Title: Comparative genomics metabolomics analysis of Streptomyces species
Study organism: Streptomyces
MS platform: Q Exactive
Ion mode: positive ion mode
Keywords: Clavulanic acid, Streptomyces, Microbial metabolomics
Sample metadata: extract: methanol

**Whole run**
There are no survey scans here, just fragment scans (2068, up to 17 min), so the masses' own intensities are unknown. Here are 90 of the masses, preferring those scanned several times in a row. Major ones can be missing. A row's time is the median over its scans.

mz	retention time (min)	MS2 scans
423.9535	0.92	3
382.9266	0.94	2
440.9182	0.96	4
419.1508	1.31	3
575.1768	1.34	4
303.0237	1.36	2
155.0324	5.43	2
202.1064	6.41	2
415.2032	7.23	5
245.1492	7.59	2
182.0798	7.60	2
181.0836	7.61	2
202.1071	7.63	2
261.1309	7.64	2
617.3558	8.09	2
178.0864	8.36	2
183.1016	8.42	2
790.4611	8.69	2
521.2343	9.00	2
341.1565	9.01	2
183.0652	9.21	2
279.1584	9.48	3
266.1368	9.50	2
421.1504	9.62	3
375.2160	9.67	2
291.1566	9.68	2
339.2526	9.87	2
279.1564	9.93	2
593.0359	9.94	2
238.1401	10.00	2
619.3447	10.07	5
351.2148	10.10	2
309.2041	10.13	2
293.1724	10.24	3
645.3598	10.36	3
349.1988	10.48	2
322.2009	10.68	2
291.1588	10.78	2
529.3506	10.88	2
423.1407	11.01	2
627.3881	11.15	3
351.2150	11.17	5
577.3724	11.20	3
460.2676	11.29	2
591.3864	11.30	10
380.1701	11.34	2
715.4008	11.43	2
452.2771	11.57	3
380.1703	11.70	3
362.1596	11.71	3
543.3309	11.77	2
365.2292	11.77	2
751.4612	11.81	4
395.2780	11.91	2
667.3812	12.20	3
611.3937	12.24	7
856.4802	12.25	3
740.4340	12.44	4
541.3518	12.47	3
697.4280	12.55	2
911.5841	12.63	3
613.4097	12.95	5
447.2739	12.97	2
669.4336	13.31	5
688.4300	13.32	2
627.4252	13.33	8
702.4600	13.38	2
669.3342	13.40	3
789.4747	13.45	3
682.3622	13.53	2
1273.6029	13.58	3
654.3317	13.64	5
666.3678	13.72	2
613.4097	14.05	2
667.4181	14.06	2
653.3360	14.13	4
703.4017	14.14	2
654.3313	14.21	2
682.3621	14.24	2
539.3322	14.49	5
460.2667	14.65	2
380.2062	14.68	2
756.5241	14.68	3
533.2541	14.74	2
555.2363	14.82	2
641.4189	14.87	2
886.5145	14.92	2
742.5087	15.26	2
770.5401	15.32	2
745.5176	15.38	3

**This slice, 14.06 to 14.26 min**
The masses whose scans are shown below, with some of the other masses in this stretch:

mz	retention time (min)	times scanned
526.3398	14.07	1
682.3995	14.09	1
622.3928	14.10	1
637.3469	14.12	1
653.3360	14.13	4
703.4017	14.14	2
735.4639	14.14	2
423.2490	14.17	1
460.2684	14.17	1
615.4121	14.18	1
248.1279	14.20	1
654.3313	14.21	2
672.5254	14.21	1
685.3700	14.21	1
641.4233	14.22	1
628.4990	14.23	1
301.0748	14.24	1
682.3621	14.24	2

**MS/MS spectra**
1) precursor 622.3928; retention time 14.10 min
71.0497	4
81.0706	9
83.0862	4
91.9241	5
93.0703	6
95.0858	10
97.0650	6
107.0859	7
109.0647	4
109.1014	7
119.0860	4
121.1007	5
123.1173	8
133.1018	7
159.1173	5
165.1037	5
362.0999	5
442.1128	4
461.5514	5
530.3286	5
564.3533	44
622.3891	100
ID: Fragments with one fitting formula: 159.1173 C12H15+, 133.1018 C10H13+, 123.1173 C9H15+, 119.0860 C9H11+, 109.1014 C8H13+, 109.0647 C7H9O+, 107.0859 C8H11+, 97.0650 C6H9O+, 95.0858 C7H11+, 93.0703 C7H9+, 83.0862 C6H11+, 81.0706 C6H9+, 71.0497 C4H7O+. Formula: undetermined. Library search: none.

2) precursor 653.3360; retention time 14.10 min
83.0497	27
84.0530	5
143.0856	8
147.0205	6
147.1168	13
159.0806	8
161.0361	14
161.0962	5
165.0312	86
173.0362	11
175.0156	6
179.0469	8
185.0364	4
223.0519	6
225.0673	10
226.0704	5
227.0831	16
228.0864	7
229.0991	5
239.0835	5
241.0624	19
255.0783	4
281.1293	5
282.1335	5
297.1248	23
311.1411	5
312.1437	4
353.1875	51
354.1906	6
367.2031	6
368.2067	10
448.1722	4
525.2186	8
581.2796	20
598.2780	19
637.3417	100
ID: Fragments with one fitting formula: 159.0806 C11H11O+, 143.0856 C11H11+, 83.0497 C5H7O+. Formula: undetermined. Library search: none.

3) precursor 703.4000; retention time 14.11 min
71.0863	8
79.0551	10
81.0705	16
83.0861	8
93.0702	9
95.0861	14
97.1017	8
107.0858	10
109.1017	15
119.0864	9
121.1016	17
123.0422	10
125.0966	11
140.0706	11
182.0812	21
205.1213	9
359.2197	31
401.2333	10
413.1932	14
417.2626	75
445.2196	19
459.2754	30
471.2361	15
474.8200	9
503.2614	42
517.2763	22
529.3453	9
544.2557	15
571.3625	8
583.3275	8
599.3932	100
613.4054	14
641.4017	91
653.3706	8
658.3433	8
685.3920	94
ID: Losses from the precursor: H2O to 685.3920. Fragments with one fitting formula: 140.0706 C7H10NO2+, 125.0966 C8H13O+, 121.1016 C9H13+, 109.1017 C8H13+, 107.0858 C8H11+, 97.1017 C7H13+, 95.0861 C7H11+, 93.0702 C7H9+, 83.0861 C6H11+, 81.0705 C6H9+. Formula: undetermined. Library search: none.

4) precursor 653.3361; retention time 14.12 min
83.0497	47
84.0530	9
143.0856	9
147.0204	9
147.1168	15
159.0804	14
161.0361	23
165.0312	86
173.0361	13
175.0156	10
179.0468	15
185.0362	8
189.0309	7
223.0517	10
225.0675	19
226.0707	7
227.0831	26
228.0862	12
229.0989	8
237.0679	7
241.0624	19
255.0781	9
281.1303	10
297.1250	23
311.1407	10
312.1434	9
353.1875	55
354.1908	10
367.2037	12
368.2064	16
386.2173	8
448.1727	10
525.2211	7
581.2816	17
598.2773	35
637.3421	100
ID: Fragments with one fitting formula: 159.0804 C11H11O+, 147.1168 C11H15+, 143.0856 C11H11+, 83.0497 C5H7O+. Formula: undetermined. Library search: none.

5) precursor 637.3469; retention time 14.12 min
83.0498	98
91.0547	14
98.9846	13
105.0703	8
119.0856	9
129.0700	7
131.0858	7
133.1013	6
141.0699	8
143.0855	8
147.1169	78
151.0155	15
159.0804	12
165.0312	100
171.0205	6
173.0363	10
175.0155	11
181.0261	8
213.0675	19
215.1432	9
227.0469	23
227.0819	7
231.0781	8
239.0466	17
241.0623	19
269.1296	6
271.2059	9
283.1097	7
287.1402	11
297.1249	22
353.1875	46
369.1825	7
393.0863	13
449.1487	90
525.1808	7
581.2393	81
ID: Fragments with one fitting formula: 159.0804 C11H11O+, 147.1169 C11H15+, 143.0855 C11H11+, 141.0699 C11H9+, 133.1013 C10H13+, 131.0858 C10H11+, 129.0700 C10H9+, 119.0856 C9H11+, 105.0703 C8H9+, 91.0547 C7H7+, 83.0498 C5H7O+. Formula: undetermined. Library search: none.

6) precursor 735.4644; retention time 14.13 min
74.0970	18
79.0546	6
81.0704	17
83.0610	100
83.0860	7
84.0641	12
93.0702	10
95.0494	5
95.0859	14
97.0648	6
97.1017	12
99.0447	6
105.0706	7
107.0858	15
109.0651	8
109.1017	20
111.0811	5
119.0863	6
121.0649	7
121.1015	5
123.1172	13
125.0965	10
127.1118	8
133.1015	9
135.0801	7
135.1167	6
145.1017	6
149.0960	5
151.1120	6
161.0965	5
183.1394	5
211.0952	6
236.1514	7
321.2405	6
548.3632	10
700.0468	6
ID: Fragments with one fitting formula: 151.1120 C10H15O+, 145.1017 C11H13+, 133.1015 C10H13+, 127.1118 C8H15O+, 125.0965 C8H13O+, 123.1172 C9H15+, 121.1015 C9H13+, 121.0649 C8H9O+, 119.0863 C9H11+, 111.0811 C7H11O+, 109.1017 C8H13+, 109.0651 C7H9O+, 107.0858 C8H11+, 105.0706 C8H9+, 99.0447 C5H7O2+, 97.1017 C7H13+, 97.0648 C6H9O+, 95.0859 C7H11+, 93.0702 C7H9+, 83.0860 C6H11+, 83.0610 C4H7N2+, 81.0704 C6H9+, 79.0546 C6H7+, 74.0970 C4H12N+. Tentative formulas, best first: C36H67N2O13+, score 0.15. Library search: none.

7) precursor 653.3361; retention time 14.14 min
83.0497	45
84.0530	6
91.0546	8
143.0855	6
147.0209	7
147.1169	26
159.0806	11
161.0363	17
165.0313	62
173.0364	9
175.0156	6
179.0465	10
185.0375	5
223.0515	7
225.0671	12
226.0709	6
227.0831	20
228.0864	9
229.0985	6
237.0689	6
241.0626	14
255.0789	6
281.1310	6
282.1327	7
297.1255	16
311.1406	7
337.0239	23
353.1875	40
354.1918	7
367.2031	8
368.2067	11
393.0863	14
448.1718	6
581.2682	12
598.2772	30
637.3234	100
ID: Fragments with one fitting formula: 159.0806 C11H11O+, 147.1169 C11H15+, 143.0855 C11H11+, 91.0546 C7H7+, 83.0497 C5H7O+. Formula: undetermined. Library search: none.

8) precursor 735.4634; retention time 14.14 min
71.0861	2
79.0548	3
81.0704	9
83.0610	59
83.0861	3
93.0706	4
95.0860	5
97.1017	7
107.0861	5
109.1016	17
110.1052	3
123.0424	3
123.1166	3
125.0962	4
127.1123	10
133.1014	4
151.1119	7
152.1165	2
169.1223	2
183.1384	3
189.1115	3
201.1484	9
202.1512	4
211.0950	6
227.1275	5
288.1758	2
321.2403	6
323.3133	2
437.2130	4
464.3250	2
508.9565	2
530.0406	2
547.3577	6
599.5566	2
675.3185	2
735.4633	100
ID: Fragments with one fitting formula: 151.1119 C10H15O+, 133.1014 C10H13+, 127.1123 C8H15O+, 125.0962 C8H13O+, 109.1016 C8H13+, 107.0861 C8H11+, 97.1017 C7H13+, 95.0860 C7H11+, 93.0706 C7H9+, 83.0861 C6H11+, 83.0610 C4H7N2+, 81.0704 C6H9+. Formula: undetermined. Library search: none.

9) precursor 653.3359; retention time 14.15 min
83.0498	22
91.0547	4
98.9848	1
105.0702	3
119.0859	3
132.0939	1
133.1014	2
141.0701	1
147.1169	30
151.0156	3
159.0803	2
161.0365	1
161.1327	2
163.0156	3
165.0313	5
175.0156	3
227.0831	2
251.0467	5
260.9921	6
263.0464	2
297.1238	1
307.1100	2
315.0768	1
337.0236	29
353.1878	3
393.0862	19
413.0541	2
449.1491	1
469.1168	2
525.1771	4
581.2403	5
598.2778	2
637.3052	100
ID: Fragments with one fitting formula: 147.1169 C11H15+, 83.0498 C5H7O+. Formula: undetermined. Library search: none.

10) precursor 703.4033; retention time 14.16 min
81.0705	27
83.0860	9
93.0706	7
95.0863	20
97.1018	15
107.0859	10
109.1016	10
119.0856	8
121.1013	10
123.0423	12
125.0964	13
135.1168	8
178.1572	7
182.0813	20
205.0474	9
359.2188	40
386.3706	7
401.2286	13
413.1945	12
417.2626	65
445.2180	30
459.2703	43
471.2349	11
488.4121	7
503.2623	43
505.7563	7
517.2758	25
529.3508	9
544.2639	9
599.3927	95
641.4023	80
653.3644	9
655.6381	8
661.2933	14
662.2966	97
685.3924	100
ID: Ion formula probably C37H60NaO11+. This ion alone may not settle the call. Confidence 0.60.
Peak formulas, by exact mass:
  81.0705: C6H9+
  83.0860: C6H11+
  93.0706: C7H9+
  95.0863: C7H11+
  97.1018: C7H13+
  107.0859: C8H11+
  109.1016: C8H13+
  119.0856: C9H11+
  121.1013: C9H13+
  123.0423: C5H8NaO2+
  125.0964: C8H13O+
  135.1168: C10H15+
  205.0474: C9H10NaO4+
  413.1945: C22H30NaO6+
  417.2626: C23H38NaO5+
  503.2623: C26H40NaO8+
  529.3508: C30H50NaO6+
  599.3927: C34H56NaO7+
  641.4023: C36H58NaO8+
  685.3924: C37H58NaO10+

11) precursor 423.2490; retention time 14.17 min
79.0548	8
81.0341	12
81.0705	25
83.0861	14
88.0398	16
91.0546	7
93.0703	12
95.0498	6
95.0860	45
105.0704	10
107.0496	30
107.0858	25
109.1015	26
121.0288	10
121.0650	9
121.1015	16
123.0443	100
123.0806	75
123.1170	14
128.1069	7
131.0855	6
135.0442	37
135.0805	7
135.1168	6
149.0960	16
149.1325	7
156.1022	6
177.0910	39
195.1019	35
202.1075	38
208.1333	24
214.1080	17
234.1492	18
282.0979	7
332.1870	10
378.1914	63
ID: Ion formula probably C22H35N2O6+. Confidence 0.62.
Peak formulas, by exact mass:
  79.0548: C6H7+
  81.0341: C5H5O+
  81.0705: C6H9+
  83.0861: C6H11+
  88.0398: C3H6NO2+
  91.0546: C7H7+
  93.0703: C7H9+
  95.0498: C6H7O+
  95.0860: C7H11+
  105.0704: C8H9+
  107.0496: C7H7O+
  107.0858: C8H11+
  109.1015: C8H13+
  121.0288: C7H5O2+
  121.0650: C8H9O+
  121.1015: C9H13+
  123.0443: C7H7O2+
  123.0806: C8H11O+
  123.1170: C9H15+
  128.1069: C7H14NO+
  131.0855: C10H11+
  135.0442: C8H7O2+
  135.0805: C9H11O+
  135.1168: C10H15+
  149.0960: C10H13O+
  149.1325: C11H17+
  156.1022: C8H14NO2+
  177.0910: C11H13O2+
  195.1019: C11H15O3+
  202.1075: C9H16NO4+
  208.1333: C12H18NO2+
  214.1080: C10H16NO4+
  234.1492: C14H20NO2+
  282.0979: C13H16NO6+
  332.1870: C19H26NO4+
  378.1914: C20H28NO6+

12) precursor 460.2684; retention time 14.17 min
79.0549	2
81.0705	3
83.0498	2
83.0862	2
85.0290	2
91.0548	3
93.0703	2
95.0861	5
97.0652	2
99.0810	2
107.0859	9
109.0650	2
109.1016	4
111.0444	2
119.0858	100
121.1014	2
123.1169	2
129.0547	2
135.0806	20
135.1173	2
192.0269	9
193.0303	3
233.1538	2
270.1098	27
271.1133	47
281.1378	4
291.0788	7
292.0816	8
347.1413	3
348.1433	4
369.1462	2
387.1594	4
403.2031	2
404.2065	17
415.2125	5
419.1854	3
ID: Ion C25H35N5NaO2+, likely [M+Na]+ of C25H35N5O2; structure open. Confidence 0.84.
Peak formulas, by exact mass:
  95.0861: C7H11+
  107.0859: C8H11+
  119.0858: C9H11+
  135.0806: C9H11O+
  270.1098: C12H15N4NaO2+•
  292.0816: C13H11N5NaO2+
  348.1433: C17H19N5NaO2+
  404.2065: C21H27N5NaO2+
  415.2125: C23H28N4NaO2+
Ranked candidates for C25H35N5O2 [M+Na]+:
  N=C(N)c1ccc(OCCCC2CCN(CCCOc3ccc(C(=N)N)cc3)CC2)cc1 (15%)
  other (85%)

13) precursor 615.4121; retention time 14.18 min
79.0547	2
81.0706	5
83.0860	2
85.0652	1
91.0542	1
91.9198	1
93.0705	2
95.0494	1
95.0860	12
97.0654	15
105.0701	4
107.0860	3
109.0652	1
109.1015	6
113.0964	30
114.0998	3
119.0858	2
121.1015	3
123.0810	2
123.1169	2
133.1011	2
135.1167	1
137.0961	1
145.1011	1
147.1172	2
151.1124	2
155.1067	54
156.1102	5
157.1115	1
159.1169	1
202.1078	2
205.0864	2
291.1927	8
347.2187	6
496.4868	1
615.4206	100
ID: Fragments with one fitting formula: 155.1067 C9H15O2+, 113.0964 C7H13O+, 109.1015 C8H13+, 107.0860 C8H11+, 105.0701 C8H9+, 97.0654 C6H9O+, 95.0860 C7H11+. Formula: undetermined. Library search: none.

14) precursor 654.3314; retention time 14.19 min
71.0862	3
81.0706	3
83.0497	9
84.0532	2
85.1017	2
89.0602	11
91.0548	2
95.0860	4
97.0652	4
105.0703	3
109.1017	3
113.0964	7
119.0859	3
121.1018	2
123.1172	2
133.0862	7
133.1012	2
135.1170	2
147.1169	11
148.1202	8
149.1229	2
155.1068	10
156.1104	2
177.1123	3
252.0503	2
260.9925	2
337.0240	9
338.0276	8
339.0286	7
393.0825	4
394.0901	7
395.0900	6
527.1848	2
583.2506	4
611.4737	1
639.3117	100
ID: Ion formula probably C33H54NO8P2+. A better scan would help confirm this. Confidence 0.73.
Peak formulas, by exact mass:
  83.0497: C5H7O+
  95.0860: C7H11+
  113.0964: C7H13O+
  147.1169: C11H15+
  155.1068: C9H15O2+
  337.0240: C11H15O8P2+
  639.3117: C32H51NO8P2+•

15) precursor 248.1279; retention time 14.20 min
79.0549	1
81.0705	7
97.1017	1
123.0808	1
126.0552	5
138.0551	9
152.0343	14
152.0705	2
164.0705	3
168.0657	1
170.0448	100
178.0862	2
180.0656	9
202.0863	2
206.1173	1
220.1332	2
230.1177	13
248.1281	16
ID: Composition C14H18NO3+; not identified further. Some main peaks are unassigned, so the spectrum may be mixed.

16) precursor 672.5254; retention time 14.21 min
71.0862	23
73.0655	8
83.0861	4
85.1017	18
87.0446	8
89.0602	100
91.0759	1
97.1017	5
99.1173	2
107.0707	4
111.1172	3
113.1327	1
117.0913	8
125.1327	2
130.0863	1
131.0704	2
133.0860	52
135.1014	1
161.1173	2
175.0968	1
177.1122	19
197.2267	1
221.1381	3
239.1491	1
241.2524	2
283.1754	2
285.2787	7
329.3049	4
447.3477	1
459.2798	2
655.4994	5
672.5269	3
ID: Tentatively CCCCCCCCCCCCCCOCCOCCOCCOCCOCCOCCOCCOCCOCCOCCO or a related isomer (C34H70O11, [M+NH4]+). Confidence 0.58. Likely class: Organooxygen compounds.
Peak formulas, by exact mass:
  71.0862: C5H11+
  73.0655: C4H9O+
  83.0861: C6H11+
  85.1017: C6H13+
  87.0446: C4H7O2+
  89.0602: C4H9O2+
  97.1017: C7H13+
  117.0913: C6H13O2+
  133.0860: C6H13O3+
  177.1122: C8H17O4+
  285.2787: C18H37O2+
  655.4994: C34H71O11+
  672.5269: precursor

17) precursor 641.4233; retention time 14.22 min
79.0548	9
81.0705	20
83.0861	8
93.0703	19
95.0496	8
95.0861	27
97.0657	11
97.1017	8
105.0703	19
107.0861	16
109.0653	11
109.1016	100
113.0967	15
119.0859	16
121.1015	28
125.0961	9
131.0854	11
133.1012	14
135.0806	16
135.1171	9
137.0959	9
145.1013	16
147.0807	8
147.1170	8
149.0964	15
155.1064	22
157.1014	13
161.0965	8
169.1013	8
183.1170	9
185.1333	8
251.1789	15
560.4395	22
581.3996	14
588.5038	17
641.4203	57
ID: Fragments with one fitting formula: 169.1013 C13H13+, 157.1014 C12H13+, 149.0964 C10H13O+, 147.1170 C11H15+, 145.1013 C11H13+, 135.1171 C10H15+, 135.0806 C9H11O+, 133.1012 C10H13+, 125.0961 C8H13O+, 121.1015 C9H13+, 119.0859 C9H11+, 113.0967 C7H13O+, 109.1016 C8H13+, 109.0653 C7H9O+, 107.0861 C8H11+, 105.0703 C8H9+, 97.1017 C7H13+, 95.0861 C7H11+, 95.0496 C6H7O+, 93.0703 C7H9+, 83.0861 C6H11+, 81.0705 C6H9+, 79.0548 C6H7+. Formula: undetermined. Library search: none.

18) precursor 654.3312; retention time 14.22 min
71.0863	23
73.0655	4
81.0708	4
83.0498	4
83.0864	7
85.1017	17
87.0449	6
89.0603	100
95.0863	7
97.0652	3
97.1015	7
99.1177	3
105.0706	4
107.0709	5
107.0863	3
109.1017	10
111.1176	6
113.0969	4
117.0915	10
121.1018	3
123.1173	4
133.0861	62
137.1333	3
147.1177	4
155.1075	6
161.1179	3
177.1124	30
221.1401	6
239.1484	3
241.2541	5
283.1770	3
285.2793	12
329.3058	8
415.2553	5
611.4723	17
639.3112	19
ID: [M+NH4]+ of C33H50O8P2; best candidate, uncertain: CC(C)(C)c1ccc(OP2(=O)OCC3(CO2)COP(=O)(Oc2ccc(C(C)(C)C)cc2C(C)(C)C)OC3)c(C(C)(C)C)c1. A better scan would help confirm this. Confidence 0.57.
Peak formulas, by exact mass:
  71.0863: C5H11+
  81.0708: C6H9+
  83.0864: C6H11+
  85.1017: C6H13+
  87.0449: C4H7O2+
  95.0863: C7H11+
  97.1015: C7H13+
  105.0706: C8H9+
  107.0709: C4H11O3+
  109.1017: C8H13+
  111.1176: C8H15+
  117.0915: C6H13O2+
  147.1177: C11H15+
  155.1075: C9H15O2+
  241.2541: C16H33O+
  285.2793: C18H37O2+
  329.3058: C20H41O3+
  639.3112: C32H51NO8P2+•
Ranked candidates for C33H50O8P2 [M+NH4]+:
  CC(C)(C)c1ccc(OP2(=O)OCC3(CO2)COP(=O)(Oc2ccc(C(C)(C)C)cc2C(C)(C)C)OC3)c(C(C)(C)C)c1 (57%)
  other (43%)

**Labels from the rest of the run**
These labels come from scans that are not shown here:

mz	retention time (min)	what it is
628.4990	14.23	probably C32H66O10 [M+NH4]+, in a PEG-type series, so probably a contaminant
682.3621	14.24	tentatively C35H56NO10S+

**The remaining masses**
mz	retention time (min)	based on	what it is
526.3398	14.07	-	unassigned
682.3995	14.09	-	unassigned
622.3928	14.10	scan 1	unassigned
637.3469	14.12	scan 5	unassigned
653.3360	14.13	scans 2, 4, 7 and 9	unassigned
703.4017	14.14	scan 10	tentatively C37H60NaO11+
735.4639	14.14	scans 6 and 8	unassigned
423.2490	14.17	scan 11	tentatively C22H35N2O6+
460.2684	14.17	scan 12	probably C25H35N5O2 [M+Na]+
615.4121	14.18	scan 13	unassigned
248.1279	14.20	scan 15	probably C14H18NO3+ (the spectrum may be mixed)
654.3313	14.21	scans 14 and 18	tentatively CC(C)(C)c1ccc(OP2(=O)OCC3(CO2)COP(=O)(Oc2ccc(C(C)(C)C)cc2C(C)(C)C)OC3)c(C(C)(C)C)c1, C33H50O8P2 [M+NH4]+, usually a lab contaminant
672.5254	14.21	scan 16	tentatively CCCCCCCCCCCCCCOCCOCCOCCOCCOCCOCCOCCOCCOCCOCCO or an isomer, C34H70O11 [M+NH4]+, usually a lab contaminant
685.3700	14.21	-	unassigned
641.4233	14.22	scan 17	unassigned
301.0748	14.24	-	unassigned